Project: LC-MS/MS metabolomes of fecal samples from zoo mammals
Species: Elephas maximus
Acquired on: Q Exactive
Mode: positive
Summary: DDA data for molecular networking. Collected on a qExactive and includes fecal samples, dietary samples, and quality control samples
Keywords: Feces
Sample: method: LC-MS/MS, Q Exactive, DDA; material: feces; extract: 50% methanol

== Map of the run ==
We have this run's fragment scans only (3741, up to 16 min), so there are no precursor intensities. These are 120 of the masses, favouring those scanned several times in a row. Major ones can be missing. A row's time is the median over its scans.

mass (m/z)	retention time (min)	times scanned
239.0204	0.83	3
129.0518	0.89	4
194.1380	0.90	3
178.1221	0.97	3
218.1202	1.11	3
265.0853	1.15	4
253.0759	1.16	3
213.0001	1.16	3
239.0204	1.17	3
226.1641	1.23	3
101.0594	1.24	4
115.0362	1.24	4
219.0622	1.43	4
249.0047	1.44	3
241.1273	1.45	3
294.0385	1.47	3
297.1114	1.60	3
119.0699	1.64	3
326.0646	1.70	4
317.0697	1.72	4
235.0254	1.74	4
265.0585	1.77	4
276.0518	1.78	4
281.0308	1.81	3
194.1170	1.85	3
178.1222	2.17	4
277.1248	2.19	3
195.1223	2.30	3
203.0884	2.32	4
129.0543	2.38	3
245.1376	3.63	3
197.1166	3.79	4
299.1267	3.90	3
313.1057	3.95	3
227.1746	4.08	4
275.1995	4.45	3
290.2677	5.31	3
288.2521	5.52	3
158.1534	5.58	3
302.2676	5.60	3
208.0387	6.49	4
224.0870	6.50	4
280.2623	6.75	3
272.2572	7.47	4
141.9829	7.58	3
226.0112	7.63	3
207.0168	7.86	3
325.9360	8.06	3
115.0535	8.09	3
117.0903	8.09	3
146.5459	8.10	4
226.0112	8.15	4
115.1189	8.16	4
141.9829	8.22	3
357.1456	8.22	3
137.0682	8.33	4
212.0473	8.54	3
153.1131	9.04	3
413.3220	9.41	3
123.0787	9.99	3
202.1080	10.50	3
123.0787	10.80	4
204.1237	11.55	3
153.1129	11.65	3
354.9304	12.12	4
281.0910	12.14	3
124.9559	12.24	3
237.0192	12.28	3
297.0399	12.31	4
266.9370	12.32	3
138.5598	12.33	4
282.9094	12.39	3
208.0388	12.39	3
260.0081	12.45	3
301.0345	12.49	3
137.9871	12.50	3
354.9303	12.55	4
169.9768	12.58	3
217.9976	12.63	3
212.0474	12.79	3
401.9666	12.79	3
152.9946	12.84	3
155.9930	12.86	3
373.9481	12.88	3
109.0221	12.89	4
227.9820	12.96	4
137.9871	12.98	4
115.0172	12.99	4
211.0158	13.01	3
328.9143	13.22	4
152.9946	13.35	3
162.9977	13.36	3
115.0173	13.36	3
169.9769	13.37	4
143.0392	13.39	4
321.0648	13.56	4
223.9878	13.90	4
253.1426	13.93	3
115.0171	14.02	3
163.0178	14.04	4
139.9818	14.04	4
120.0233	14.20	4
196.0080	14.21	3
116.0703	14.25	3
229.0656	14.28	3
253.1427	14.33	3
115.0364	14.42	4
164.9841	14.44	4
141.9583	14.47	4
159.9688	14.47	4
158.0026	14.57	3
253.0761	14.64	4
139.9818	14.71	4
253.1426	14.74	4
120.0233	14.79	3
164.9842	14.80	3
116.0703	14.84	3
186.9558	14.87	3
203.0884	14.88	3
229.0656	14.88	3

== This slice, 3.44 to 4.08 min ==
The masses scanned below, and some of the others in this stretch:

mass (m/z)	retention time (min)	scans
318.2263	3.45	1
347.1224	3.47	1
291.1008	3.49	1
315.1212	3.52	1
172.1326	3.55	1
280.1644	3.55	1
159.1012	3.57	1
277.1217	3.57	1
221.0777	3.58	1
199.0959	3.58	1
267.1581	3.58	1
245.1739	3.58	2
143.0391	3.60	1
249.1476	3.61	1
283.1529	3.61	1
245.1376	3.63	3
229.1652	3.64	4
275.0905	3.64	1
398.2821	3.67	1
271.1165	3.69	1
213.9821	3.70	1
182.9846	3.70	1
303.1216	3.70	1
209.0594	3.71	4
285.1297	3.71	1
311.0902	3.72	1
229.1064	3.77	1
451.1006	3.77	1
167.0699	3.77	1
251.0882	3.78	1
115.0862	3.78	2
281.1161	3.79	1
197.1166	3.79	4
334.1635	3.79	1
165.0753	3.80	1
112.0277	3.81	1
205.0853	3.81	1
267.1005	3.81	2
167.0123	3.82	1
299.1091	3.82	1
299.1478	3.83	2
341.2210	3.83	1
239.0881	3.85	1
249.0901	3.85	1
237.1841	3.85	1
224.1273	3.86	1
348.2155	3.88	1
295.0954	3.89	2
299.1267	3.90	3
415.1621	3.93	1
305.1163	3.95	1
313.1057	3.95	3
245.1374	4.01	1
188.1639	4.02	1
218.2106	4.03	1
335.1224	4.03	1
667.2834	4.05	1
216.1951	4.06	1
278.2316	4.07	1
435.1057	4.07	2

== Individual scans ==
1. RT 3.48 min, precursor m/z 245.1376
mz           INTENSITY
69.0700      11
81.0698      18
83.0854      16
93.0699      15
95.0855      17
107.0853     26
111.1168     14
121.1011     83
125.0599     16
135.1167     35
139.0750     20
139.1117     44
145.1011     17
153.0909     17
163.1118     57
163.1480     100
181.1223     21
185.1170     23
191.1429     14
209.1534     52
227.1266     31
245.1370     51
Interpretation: C12H21O5+; most likely C12H20O5 as [M+H]+. No structure assigned.
Assigned peaks:
  69.0700: C5H9+
  81.0698: C6H9+
  83.0854: C6H11+
  93.0699: C7H9+
  95.0855: C7H11+
  107.0853: C8H11+
  111.1168: C8H15+
  121.1011: C9H13+
  125.0599: C7H9O2+
  135.1167: C10H15+
  139.0750: C8H11O2+
  139.1117: C9H15O+
  145.1011: C11H13+
  153.0909: C9H13O2+
  163.1118: C11H15O+
  181.1223: C11H17O2+
  185.1170: C10H17O3+
  245.1370: C12H21O5+ (precursor)

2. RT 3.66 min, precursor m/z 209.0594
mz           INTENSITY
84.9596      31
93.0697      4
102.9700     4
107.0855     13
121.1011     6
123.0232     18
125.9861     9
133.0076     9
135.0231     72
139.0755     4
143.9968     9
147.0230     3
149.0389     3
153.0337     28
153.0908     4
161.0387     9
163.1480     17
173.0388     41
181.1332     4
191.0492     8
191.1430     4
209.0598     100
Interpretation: Precursor loses H2O to 191.0492, 2 H2O to 173.0388. No confident formula. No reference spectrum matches.

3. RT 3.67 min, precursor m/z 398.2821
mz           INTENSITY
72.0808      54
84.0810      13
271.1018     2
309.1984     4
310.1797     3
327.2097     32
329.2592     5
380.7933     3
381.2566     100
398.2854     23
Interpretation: Ion formula probably C21H40N3O2S+.
Assigned peaks:
  72.0808: C4H10N+
  84.0810: C5H10N+
  327.2097: C17H31N2O2S+
  329.2592: C21H33N2O+
  381.2566: C21H37N2O2S+
  398.2854: C21H40N3O2S+ (precursor)

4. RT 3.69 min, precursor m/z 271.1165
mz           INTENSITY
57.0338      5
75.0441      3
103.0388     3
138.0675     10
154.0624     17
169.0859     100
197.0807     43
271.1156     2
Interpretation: [M+H]+ of C13H18O6; best candidate, uncertain: [2-(3,4,5-trimethoxyphenyl)-1,3-dioxolan-4-yl]methanol, COc1cc(C2OCC(CO)O2)cc(OC)c1OC.
Possible structures for C13H18O6 [M+H]+ (probability):
  [2-(3,4,5-trimethoxyphenyl)-1,3-dioxolan-4-yl]methanol, COc1cc(C2OCC(CO)O2)cc(OC)c1OC, p=0.56
  something else, p=0.44
Assigned peaks:
  57.0338: C3H5O+
  154.0624: C8H10O3+•
  169.0859: C9H13O3+
  197.0807: C10H13O4+
  271.1156: C13H19O6+ (precursor)

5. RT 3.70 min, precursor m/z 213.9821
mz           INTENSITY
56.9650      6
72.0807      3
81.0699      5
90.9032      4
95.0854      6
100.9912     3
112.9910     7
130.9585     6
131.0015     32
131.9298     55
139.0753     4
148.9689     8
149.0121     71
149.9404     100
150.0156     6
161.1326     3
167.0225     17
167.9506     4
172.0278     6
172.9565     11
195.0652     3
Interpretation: Likely inorganic or metal-containing ion.

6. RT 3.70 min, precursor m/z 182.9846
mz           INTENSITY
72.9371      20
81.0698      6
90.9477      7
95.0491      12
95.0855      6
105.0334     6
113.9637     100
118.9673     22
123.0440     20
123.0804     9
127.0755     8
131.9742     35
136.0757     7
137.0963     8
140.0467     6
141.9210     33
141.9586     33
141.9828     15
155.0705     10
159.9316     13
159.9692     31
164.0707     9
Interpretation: Reads as iron adduct ion (FeC5H7N2O2+). A better scan would help confirm this.

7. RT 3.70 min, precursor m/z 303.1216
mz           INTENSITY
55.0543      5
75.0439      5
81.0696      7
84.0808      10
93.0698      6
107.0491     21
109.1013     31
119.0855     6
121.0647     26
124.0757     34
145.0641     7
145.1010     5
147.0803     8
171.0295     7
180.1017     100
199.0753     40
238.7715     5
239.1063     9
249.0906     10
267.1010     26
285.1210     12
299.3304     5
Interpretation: Precursor loses 2 H2O to 267.1010. Low-mass fragments fit 145.1010 C11H13+, 124.0757 C7H10NO+, 121.0647 C8H9O+, 119.0855 C9H11+, 109.1013 C8H13+, 107.0491 C7H7O+, 93.0698 C7H9+, 84.0808 C5H10N+, 81.0696 C6H9+, 75.0439 C3H7O2+, 55.0543 C4H7+. No confident formula. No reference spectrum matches.

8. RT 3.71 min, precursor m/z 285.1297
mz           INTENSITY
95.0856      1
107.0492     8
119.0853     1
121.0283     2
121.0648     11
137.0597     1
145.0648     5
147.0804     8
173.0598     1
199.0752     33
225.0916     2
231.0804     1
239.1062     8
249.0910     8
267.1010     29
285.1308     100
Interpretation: Reads as calcium adduct ion (CaC12H25N2OS+).

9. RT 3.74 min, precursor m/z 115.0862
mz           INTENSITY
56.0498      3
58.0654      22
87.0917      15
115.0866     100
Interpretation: [M+H]+ of C5H10N2O; best candidate, uncertain: 1,3-Dimethyl-2-imidazolidinone, CN1CCN(C)C1=O.
Possible structures for C5H10N2O [M+H]+ (probability):
  1,3-Dimethyl-2-imidazolidinone, CN1CCN(C)C1=O, p=0.68
  1-methylpiperazin-2-one, CN1CCNCC1=O, p=0.07
  something else, p=0.25
Assigned peaks:
  56.0498: C3H6N+
  58.0654: C3H8N+
  87.0917: C4H11N2+
  115.0866: C5H11N2O+ (precursor)

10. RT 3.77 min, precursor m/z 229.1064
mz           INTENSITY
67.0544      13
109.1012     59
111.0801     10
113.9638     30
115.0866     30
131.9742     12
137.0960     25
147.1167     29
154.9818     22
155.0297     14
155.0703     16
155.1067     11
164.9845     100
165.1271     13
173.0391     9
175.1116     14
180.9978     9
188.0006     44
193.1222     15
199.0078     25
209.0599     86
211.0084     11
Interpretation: Ion formula C11H17O5+; adduct and structure open. A better scan would help confirm this. Some main peaks are unassigned, so the spectrum may be mixed.

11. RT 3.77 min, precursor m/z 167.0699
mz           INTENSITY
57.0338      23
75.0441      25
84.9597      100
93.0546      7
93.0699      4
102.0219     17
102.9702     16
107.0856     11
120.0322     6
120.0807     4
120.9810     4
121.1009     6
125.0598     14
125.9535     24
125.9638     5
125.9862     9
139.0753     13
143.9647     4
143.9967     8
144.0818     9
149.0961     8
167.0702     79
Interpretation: Ion formula C9H11O3+; adduct and structure open. A better scan would help confirm this.

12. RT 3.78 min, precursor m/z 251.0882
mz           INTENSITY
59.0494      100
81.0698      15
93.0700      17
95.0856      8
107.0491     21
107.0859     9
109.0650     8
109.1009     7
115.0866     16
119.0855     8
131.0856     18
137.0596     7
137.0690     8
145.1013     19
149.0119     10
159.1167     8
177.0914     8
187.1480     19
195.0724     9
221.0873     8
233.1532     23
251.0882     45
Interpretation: C11H16NaO5+; most likely C11H16O5 as [M+Na]+. No structure assigned. Another ion of the same compound would help confirm this.
Assigned peaks:
  59.0494: C3H7O+
  81.0698: C6H9+
  93.0700: C7H9+
  95.0856: C7H11+
  107.0491: C7H7O+
  107.0859: C8H11+
  109.0650: C7H9O+
  109.1009: C8H13+
  119.0855: C9H11+
  131.0856: C10H11+
  137.0596: C8H9O2+
  177.0914: C11H13O2+
  251.0882: C11H16NaO5+ (precursor)

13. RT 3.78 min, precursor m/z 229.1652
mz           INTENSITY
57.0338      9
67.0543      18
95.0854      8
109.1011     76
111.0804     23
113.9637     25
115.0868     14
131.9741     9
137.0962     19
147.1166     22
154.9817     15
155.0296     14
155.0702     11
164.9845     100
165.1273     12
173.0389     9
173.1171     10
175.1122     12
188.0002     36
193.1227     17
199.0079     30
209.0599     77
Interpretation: Ion formula C10H21N4O2+; adduct and structure open. A better scan would help confirm this. Some main peaks are unassigned, so the spectrum may be mixed.

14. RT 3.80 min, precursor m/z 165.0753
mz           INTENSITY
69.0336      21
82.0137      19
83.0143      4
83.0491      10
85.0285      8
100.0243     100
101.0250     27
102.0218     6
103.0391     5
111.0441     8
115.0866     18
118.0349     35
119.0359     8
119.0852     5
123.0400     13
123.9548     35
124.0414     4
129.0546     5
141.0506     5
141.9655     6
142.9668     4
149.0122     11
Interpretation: C6H13O5+; most likely C6H12O5 as [M+H]+. No structure assigned. Some main peaks are unassigned, so the spectrum may be mixed.

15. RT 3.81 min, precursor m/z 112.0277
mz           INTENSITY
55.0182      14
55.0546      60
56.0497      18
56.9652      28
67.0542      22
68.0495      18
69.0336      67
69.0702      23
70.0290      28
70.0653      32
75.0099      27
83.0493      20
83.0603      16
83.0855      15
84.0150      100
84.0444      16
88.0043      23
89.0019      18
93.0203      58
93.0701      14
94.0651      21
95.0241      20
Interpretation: Low-mass fragments fit 95.0241 C4H3N2O+, 70.0290 C3H4NO+, 55.0182 C3H3O+. No confident formula. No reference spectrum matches.

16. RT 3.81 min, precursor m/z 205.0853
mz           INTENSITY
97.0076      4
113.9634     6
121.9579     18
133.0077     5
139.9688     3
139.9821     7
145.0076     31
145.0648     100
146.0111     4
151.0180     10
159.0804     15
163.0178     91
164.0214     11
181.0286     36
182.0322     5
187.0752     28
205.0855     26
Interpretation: Ion formula C12H13O3+; adduct and structure open. Some main peaks are unassigned, so the spectrum may be mixed.

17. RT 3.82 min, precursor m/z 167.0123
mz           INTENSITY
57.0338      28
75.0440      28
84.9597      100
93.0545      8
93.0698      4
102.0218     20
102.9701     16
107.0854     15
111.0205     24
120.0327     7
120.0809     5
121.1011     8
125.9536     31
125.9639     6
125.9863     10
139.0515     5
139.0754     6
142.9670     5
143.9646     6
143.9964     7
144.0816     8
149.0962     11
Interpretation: Likely inorganic or metal-containing ion. A better scan would help confirm this.

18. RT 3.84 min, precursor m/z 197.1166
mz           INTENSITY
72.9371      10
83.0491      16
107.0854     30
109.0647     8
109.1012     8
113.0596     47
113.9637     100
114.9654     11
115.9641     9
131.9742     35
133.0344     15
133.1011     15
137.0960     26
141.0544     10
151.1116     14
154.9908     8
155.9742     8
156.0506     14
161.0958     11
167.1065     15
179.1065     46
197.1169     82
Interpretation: Ion formula C11H17O3+; adduct and structure open.
Assigned peaks:
  83.0491: C5H7O+
  107.0854: C8H11+
  109.0647: C7H9O+
  109.1012: C8H13+
  113.0596: C6H9O2+
  133.1011: C10H13+
  137.0960: C9H13O+
  141.0544: C7H9O3+
  151.1116: C10H15O+
  161.0958: C11H13O+
  167.1065: C10H15O2+
  179.1065: C11H15O2+
  197.1169: C11H17O3+ (precursor)

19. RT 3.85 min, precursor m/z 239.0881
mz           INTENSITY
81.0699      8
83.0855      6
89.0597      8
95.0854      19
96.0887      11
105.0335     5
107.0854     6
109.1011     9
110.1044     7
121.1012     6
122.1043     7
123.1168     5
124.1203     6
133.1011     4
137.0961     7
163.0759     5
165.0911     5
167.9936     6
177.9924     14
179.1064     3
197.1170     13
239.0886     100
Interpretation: Ion formula probably C10H16NaO5+. Another ion of the same compound would help confirm this.
Assigned peaks:
  81.0699: C6H9+
  83.0855: C6H11+
  89.0597: C4H9O2+
  95.0854: C7H11+
  105.0335: C7H5O+
  107.0854: C8H11+
  109.1011: C8H13+
  121.1012: C9H13+
  137.0961: C9H13O+
  163.0759: C10H11O2+
  165.0911: C10H13O2+
  239.0886: C10H16NaO5+ (precursor)

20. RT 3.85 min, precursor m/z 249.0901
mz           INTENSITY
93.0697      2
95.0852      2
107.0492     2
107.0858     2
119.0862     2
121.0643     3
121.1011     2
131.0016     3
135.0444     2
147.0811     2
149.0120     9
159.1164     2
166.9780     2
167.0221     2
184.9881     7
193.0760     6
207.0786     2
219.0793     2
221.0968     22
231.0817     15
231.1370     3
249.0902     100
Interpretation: Ion formula probably C17H13O2+.

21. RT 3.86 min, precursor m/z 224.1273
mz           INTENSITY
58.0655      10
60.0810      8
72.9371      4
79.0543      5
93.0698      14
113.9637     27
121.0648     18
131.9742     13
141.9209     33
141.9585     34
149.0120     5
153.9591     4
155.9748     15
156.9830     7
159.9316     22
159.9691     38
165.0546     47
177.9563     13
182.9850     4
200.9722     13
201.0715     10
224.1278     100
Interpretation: Ion formula probably C12H18NO3+. Another ion of the same compound would help confirm this. Some main peaks are unassigned, so the spectrum may be mixed.

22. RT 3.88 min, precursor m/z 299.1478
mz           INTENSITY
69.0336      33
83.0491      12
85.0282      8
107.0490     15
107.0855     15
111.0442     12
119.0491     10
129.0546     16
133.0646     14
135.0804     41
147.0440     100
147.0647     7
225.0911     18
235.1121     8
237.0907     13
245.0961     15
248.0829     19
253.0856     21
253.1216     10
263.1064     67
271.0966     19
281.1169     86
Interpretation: Ion formula C15H23O6+; adduct and structure open. A better scan would help confirm this.

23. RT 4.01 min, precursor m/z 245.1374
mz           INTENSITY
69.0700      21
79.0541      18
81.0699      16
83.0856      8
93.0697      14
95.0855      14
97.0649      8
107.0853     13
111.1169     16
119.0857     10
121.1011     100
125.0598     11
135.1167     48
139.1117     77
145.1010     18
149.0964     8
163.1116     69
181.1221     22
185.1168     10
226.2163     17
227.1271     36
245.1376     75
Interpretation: C12H21O5+; most likely C12H20O5 as [M+H]+. No structure assigned.
Possible structures for C12H20O5 [M+H]+ (probability):
  Pandangolide 1a, CC1CCCCCC(O)C(=O)C(O)CC(=O)O1, p=0.09
  6-[5-(carboxymethyl)oxolan-2-yl]hexanoic acid, O=C(O)CCCCCC1CCC(CC(=O)O)O1, p=0.05
  O=C(O)CCCCCCCC1OC(=O)CC1O, p=0.03
  something else, p=0.83
Assigned peaks:
  69.0700: C5H9+
  79.0541: C6H7+
  81.0699: C6H9+
  83.0856: C6H11+
  93.0697: C7H9+
  95.0855: C7H11+
  97.0649: C6H9O+
  107.0853: C8H11+
  111.1169: C8H15+
  119.0857: C9H11+
  121.1011: C9H13+
  125.0598: C7H9O2+
  135.1167: C10H15+
  139.1117: C9H15O+
  145.1010: C11H13+
  149.0964: C10H13O+
  163.1116: C11H15O+
  181.1221: C11H17O2+
  185.1168: C10H17O3+
  227.1271: C12H19O4+
  245.1376: C12H21O5+ (precursor)

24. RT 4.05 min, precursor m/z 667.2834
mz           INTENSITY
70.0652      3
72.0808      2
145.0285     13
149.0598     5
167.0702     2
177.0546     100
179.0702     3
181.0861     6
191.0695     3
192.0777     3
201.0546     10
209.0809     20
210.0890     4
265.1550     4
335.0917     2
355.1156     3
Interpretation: Ion formula probably C35H43N2O11+.
Assigned peaks:
  145.0285: C9H5O2+
  149.0598: C9H9O2+
  177.0546: C10H9O3+
  181.0861: C10H13O3+
  201.0546: C12H9O3+
  209.0809: C11H13O4+
  265.1550: C14H21N2O3+

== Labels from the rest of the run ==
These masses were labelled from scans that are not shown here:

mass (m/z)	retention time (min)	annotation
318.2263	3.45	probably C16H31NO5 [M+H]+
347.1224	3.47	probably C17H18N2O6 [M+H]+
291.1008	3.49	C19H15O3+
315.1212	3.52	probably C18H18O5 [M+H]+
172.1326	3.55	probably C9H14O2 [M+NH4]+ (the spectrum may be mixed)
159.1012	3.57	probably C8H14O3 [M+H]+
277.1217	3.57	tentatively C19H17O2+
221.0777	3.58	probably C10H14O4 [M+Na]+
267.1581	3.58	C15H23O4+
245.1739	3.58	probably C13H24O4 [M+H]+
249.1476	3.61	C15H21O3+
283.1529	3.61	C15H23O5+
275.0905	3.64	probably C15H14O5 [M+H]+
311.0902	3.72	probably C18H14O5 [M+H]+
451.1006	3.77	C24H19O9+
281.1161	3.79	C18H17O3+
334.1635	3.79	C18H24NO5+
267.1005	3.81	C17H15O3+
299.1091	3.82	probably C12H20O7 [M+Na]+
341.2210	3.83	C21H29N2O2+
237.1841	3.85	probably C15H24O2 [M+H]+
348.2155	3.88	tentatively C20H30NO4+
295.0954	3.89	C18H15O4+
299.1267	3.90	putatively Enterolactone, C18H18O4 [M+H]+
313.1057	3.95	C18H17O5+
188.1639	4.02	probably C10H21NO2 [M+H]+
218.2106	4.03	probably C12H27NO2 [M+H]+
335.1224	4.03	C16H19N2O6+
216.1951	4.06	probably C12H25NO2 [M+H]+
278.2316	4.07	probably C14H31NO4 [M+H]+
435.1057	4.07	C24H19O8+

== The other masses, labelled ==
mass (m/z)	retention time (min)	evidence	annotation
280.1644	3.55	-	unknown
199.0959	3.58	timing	probably [M+H]+ of the molecule that gives 221.0777 (C10H14O4)
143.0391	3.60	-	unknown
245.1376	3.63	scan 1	probably C12H20O5 [M+H]+
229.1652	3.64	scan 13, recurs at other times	probably C10H21N4O2+ (the spectrum may be mixed) (perhaps background, or a peak's tail)
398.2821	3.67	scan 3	tentatively C21H40N3O2S+
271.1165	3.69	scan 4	tentatively [2-(3,4,5-trimethoxyphenyl)-1,3-dioxolan-4-yl]methanol, C13H18O6 [M+H]+
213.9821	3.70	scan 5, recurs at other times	probably an inorganic or metal-containing ion (perhaps background, or a peak's tail)
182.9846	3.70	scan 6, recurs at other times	probably an iron adduct ion (perhaps background, or a peak's tail)
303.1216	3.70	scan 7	unknown
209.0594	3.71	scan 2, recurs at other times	unknown (perhaps background, or a peak's tail)
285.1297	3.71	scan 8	probably a calcium adduct ion
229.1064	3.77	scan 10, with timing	probably [M+H]+ of the molecule that gives 251.0882 (C11H16O5)
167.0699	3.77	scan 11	probably C9H11O3+
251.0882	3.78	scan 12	probably C11H16O5 [M+Na]+
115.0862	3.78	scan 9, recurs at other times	tentatively 1,3-Dimethyl-2-imidazolidinone, C5H10N2O [M+H]+ (perhaps background, or a peak's tail)
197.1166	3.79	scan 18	C11H17O3+
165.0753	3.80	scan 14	probably C6H12O5 [M+H]+ (the spectrum may be mixed)
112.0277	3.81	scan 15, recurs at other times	unknown (perhaps background, or a peak's tail)
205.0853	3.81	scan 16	probably C12H13O3+ (the spectrum may be mixed)
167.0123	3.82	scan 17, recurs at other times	probably an inorganic or metal-containing ion (perhaps background, or a peak's tail)
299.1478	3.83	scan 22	probably C15H23O6+
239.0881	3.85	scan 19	tentatively C10H16NaO5+
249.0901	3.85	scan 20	tentatively C17H13O2+
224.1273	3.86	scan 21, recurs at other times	tentatively C12H18NO3+ (the spectrum may be mixed) (perhaps background, or a peak's tail)
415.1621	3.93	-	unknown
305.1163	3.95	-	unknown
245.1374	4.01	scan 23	probably C12H20O5 [M+H]+
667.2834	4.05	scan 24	tentatively C35H43N2O11+

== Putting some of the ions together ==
- At 3.58 min, 2 masses probably come from one molecule, C10H14O4: 221.0777 [M+Na]+ and 199.0959 [M+H]+.
- At 3.78 min, 2 masses probably come from one molecule, C11H16O5: 251.0882 [M+Na]+ and 229.1064 [M+H]+.